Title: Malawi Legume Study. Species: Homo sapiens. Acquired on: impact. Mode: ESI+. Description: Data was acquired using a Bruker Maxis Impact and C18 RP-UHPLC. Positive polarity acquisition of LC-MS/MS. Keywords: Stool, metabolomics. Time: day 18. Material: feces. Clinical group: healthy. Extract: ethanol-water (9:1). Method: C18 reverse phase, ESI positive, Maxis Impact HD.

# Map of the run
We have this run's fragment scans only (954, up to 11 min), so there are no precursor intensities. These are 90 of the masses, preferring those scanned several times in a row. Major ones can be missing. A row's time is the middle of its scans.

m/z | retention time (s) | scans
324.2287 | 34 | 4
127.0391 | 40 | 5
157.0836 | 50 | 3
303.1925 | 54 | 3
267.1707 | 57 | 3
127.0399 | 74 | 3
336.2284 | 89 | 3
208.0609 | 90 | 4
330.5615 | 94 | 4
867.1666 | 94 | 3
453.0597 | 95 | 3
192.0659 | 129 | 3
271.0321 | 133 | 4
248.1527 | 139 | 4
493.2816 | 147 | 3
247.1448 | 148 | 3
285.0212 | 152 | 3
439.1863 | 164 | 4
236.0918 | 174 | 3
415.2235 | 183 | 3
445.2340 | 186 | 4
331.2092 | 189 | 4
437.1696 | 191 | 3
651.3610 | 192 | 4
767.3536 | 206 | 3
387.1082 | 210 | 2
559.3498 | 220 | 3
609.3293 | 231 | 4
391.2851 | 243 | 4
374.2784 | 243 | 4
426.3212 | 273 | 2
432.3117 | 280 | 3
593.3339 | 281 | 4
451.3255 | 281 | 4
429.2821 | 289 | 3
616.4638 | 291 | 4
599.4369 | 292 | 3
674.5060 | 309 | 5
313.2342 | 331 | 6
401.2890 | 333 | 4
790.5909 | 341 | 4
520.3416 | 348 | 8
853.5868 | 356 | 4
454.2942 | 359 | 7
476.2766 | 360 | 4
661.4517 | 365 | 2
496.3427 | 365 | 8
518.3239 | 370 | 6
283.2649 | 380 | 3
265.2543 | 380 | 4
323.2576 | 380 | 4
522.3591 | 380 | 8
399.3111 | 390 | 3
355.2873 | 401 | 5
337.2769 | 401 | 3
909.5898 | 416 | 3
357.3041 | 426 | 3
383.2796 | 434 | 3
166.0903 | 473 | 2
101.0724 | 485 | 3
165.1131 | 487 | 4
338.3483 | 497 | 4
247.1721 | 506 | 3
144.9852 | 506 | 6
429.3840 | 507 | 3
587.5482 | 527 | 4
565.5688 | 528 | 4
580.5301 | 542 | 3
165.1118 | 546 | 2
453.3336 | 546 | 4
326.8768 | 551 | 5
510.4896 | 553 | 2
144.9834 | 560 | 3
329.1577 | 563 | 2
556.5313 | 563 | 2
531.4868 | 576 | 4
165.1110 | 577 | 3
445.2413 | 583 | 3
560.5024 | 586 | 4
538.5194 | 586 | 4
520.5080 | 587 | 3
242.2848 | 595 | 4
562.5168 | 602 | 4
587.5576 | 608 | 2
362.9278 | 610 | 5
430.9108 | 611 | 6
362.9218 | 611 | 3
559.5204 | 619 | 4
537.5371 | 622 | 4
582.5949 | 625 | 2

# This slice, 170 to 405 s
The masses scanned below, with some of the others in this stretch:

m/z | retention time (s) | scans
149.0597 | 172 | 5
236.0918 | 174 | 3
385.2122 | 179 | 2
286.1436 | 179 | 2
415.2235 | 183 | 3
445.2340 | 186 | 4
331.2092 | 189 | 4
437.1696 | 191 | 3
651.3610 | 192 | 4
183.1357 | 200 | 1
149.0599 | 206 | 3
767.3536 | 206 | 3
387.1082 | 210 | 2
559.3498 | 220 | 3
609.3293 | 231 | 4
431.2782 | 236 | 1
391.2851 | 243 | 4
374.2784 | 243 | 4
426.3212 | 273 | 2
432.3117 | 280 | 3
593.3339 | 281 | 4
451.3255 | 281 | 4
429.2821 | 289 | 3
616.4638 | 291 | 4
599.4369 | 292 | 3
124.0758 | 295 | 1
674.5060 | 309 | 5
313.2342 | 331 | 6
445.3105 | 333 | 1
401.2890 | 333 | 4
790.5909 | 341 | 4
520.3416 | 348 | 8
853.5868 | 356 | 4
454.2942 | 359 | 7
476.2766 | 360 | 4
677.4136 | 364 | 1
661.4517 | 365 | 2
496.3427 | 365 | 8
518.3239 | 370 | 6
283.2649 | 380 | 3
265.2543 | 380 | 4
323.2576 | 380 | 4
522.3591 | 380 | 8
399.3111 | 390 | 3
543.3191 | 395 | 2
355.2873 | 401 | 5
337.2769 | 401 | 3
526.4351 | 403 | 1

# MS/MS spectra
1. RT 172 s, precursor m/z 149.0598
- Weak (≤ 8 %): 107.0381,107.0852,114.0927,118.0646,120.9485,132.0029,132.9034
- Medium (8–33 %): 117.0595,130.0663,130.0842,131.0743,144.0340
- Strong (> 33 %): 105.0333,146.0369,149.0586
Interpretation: Ion formula probably C9H9O2+.

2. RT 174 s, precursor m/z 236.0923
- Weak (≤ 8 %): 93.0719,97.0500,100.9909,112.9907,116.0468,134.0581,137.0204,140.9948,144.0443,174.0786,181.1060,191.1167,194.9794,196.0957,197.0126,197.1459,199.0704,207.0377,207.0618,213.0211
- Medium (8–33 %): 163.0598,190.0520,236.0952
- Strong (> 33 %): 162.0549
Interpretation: Ion C12H14NO4+, likely [M+H]+ of C12H13NO4; structure open. This scan alone may not settle the call.
Assigned peaks:
- 162.0549 C9H8NO2+ (C3H6O2 lost)
- 144.0443 C9H6NO+ (C3H8O3 lost)

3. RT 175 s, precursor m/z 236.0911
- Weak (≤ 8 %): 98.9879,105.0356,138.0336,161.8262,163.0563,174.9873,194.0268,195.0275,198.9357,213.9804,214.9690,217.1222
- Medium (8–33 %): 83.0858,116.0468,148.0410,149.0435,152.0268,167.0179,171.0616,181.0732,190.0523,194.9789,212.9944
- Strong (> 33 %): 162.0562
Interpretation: Ion C12H14NO4+, likely [M+H]+ of C12H13NO4; structure open. This scan alone may not settle the call.
Assigned peaks:
- 162.0562 C9H8NO2+ (C3H6O2 lost)
- 83.0858 C6H11+ (C6H3NO4 lost)
Ranked candidates for C12H13NO4 [M+H]+:
- 0.10 CCOC(=O)CC1C(=O)Nc2ccc(O)cc21 (in silico)
- 0.90 none of these

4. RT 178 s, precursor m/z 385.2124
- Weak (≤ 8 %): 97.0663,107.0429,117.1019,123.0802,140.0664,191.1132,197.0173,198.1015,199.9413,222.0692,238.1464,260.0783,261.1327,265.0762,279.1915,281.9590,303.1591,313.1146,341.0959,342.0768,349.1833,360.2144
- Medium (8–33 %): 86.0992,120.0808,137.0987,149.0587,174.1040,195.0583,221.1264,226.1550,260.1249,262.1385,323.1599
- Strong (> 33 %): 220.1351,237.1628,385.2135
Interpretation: Ion formula probably C22H29N2O4+.
Assigned peaks:
- 385.2135 precursor
- 303.1591 C18H23O4+ (C4H6N2 lost)
- 237.1628 C18H21+ (C4H8N2O4 lost)
- 220.1351 C13H18NO2+ (C9H11NO2 lost)
- 149.0587 C9H9O2+
- 123.0802 C8H11O+
- 120.0808 C8H10N+
- 117.1019 C5H13N2O+

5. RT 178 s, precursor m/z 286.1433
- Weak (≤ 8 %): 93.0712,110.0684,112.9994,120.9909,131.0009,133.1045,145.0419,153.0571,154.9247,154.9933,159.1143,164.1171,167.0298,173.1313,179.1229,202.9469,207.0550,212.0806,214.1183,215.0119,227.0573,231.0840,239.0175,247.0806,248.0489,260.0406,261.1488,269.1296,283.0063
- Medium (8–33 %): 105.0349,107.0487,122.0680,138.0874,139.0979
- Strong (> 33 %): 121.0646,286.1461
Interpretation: Ion formula probably C17H20NO3+.
Assigned peaks:
- 286.1461 precursor
- 173.1313 C13H17+ (C4H3NO3 lost)
- 121.0646 C8H9O+ (C9H11NO2 lost)
- 107.0487 C7H7O+ (C10H13NO2 lost)
- 93.0712 C7H9+ (C10H11NO3 lost)

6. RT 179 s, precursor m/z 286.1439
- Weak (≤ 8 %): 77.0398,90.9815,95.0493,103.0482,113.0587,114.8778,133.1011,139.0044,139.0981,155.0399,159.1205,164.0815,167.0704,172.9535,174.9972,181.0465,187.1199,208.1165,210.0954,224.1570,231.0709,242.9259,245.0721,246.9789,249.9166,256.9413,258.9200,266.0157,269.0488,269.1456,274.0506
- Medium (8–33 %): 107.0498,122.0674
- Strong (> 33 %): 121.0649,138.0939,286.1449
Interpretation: Ion formula probably C17H20NO3+. This scan alone may not settle the call.
Assigned peaks:
- 286.1449 precursor
- 133.1011 C10H13+ (C7H7NO3 lost)
- 121.0649 C8H9O+ (C9H11NO2 lost)
- 107.0498 C7H7O+ (C10H13NO2 lost)

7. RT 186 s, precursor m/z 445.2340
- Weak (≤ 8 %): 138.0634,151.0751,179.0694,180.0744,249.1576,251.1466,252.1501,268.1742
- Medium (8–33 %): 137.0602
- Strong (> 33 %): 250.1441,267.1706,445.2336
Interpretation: [M+H]+ of C24H32N2O6; best candidate, uncertain: JBIR-94, COc1cc(CCC(=O)NCCCCNC(=O)CCc2ccc(O)c(OC)c2)ccc1O. Likely class: Phenols.
Assigned peaks:
- 445.2336 precursor
- 267.1706 C14H23N2O3+ (C10H10O3 lost)
- 250.1441 C14H20NO3+ (C10H13NO3 lost)
- 179.0694 C10H11O3+
- 137.0602 C8H9O2+
Ranked candidates for C24H32N2O6 [M+H]+:
- 0.67 JBIR-94, COc1cc(CCC(=O)NCCCCNC(=O)CCc2ccc(O)c(OC)c2)ccc1O
- 0.33 none of these

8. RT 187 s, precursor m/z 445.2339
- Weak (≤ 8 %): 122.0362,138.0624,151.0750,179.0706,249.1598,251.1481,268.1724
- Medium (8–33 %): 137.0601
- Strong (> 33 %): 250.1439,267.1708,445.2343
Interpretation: [M+H]+ of C24H32N2O6; best candidate, uncertain: JBIR-94, COc1cc(CCC(=O)NCCCCNC(=O)CCc2ccc(O)c(OC)c2)ccc1O.
Assigned peaks:
- 445.2343 precursor
- 267.1708 C14H23N2O3+ (C10H10O3 lost)
- 250.1439 C14H20NO3+ (C10H13NO3 lost)
- 249.1598 C14H21N2O2+ (C10H12O4 lost)
- 179.0706 C10H11O3+
- 137.0601 C8H9O2+
Ranked candidates for C24H32N2O6 [M+H]+:
- 0.67 JBIR-94, COc1cc(CCC(=O)NCCCCNC(=O)CCc2ccc(O)c(OC)c2)ccc1O
- 0.33 none of these

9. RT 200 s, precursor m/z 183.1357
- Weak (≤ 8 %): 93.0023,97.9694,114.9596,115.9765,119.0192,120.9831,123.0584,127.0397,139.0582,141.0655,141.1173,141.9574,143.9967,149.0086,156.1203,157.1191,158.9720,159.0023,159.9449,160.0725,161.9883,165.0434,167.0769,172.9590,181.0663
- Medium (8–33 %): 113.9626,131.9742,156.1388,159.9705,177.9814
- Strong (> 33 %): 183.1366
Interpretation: Unknown.

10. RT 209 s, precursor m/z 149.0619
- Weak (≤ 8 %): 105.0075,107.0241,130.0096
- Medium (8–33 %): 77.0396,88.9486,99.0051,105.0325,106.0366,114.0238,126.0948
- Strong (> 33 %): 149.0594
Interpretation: Neutral losses: H2O + NH3 to 114.0238. Small ions: 77.0396 C6H5+.

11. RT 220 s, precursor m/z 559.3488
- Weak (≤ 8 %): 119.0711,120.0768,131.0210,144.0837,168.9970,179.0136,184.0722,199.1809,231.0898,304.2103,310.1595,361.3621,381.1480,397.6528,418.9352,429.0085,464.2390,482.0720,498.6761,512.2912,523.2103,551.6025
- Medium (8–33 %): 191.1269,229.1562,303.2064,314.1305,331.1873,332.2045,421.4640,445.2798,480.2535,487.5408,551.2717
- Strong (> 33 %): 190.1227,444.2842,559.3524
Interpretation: Ion formula probably C30H47N4O6+. This scan alone may not settle the call.
Assigned peaks:
- 559.3524 precursor
- 445.2798 C24H37N4O4+ (C6H10O2 lost)
- 444.2842 C25H38N3O4+ (C5H9NO2 lost)
- 332.2045 C16H30NO6+
- 331.1873 C15H27N2O6+
- 303.2064 C18H27N2O2+
- 229.1562 C11H21N2O3+
- 199.1809 C11H23N2O+
- 190.1227 C12H16NO+
- 120.0768 C3H10N3O2+
- 119.0711 C5H11O3+

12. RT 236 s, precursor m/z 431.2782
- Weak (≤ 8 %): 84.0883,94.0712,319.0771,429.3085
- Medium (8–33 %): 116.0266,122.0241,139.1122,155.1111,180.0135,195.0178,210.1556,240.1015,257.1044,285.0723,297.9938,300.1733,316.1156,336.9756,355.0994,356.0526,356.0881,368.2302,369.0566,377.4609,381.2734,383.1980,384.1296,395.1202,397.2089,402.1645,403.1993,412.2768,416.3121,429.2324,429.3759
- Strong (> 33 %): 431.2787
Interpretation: Ion formula probably C24H40NaO5+. This scan alone may not settle the call.

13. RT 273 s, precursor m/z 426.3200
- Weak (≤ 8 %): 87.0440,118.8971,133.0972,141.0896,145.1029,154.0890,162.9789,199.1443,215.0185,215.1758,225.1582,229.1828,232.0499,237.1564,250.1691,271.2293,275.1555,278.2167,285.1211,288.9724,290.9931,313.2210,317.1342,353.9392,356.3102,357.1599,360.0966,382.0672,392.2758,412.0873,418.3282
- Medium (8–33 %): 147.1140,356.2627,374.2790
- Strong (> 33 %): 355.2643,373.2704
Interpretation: Ion C24H44NO5+, likely [M+NH4]+ of C24H40O5; structure open.
Assigned peaks:
- 355.2643 C24H35O2+
- 87.0440 C4H7O2+

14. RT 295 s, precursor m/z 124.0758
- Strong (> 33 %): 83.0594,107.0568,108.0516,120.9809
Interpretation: Ion formula C7H10NO+; adduct and structure open.

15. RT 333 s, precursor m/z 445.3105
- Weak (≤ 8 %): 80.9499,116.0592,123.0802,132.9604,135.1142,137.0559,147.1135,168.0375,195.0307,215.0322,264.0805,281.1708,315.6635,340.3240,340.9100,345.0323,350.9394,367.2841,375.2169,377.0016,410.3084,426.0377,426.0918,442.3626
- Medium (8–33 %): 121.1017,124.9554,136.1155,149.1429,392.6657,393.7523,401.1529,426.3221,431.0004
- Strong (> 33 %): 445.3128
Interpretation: Ion formula probably C31H41O2+.

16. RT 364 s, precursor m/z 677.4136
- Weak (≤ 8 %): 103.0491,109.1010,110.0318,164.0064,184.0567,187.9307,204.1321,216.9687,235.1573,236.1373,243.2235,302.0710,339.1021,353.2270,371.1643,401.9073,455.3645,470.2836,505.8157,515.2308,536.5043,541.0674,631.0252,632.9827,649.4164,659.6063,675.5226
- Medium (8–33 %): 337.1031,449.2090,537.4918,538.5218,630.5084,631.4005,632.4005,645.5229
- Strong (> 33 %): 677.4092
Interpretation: Neutral losses: CO to 649.4164. Small ions: 109.1010 C8H13+, 103.0491 C3H7N2O2+.

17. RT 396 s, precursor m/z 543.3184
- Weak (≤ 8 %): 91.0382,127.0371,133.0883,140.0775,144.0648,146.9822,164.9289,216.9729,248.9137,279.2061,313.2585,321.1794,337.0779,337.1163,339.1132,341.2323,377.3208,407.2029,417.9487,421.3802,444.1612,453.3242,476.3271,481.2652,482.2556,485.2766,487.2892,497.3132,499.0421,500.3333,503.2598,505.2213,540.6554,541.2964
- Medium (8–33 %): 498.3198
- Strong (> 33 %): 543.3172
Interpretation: Neutral losses: CH2O2 to 497.3132. Small ions: 91.0382 C3H7O3+.

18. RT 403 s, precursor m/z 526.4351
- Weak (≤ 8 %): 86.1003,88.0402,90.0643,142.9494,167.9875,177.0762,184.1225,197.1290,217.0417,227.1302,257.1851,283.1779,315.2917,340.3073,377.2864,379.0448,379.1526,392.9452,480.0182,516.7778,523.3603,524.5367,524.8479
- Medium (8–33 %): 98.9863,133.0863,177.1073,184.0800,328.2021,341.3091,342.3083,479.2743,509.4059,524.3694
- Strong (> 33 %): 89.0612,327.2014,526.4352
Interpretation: Neutral losses: NH3 to 509.4059. Small ions: 88.0402 C3H6NO2+.

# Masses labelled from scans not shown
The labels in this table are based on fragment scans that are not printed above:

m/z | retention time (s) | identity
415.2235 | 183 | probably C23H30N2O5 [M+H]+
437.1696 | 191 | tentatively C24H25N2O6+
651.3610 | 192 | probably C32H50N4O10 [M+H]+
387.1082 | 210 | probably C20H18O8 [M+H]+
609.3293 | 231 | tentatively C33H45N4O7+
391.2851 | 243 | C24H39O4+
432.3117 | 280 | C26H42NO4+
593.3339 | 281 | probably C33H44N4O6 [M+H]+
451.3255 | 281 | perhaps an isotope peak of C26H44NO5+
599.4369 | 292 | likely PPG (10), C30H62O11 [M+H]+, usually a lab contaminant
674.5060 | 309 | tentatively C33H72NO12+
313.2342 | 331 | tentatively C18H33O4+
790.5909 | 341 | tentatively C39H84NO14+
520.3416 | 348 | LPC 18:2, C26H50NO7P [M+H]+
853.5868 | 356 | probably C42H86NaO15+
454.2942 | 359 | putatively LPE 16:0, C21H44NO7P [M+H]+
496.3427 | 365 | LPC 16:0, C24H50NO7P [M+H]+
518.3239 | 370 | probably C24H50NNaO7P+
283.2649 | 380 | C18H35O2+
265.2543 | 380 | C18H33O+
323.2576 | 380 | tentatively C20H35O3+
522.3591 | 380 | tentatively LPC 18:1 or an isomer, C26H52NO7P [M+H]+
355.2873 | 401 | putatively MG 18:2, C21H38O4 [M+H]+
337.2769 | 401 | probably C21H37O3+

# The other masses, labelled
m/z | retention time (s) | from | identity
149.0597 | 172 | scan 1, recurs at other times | tentatively C9H9O2+ (perhaps background, or a peak's tail)
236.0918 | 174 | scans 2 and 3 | probably C12H13NO4 [M+H]+
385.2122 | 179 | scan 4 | tentatively C22H29N2O4+
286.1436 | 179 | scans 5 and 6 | tentatively C17H20NO3+
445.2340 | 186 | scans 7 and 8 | tentatively JBIR-94, C24H32N2O6 [M+H]+
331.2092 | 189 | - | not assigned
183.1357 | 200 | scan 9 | not assigned
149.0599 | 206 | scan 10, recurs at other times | not assigned (perhaps background, or a peak's tail)
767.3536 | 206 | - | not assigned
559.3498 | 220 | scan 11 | tentatively C30H47N4O6+
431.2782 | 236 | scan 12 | tentatively C24H40NaO5+
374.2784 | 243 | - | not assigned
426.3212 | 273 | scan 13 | probably C24H40O5 [M+NH4]+
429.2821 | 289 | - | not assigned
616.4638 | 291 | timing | probably [M+NH4]+ of the molecule that gives 599.4369 (likely PPG (10)), usually a lab contaminant
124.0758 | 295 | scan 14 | probably C7H10NO+
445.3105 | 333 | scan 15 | tentatively C31H41O2+
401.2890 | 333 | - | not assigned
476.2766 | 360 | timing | probably [M+Na]+ of the molecule that gives 454.2942 (putatively LPE 16:0)
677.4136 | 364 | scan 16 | not assigned
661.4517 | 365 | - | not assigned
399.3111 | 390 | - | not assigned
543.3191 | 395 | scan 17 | not assigned
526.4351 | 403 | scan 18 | not assigned

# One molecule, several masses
- At 292 s, 2 masses probably come from one molecule, likely PPG (10) (C30H62O11), usually a lab contaminant: 599.4369 [M+H]+ and 616.4638 [M+NH4]+.
- At 359 s, 2 masses probably come from one molecule, putatively LPE 16:0 (C21H44NO7P): 454.2942 [M+H]+ and 476.2766 [M+Na]+.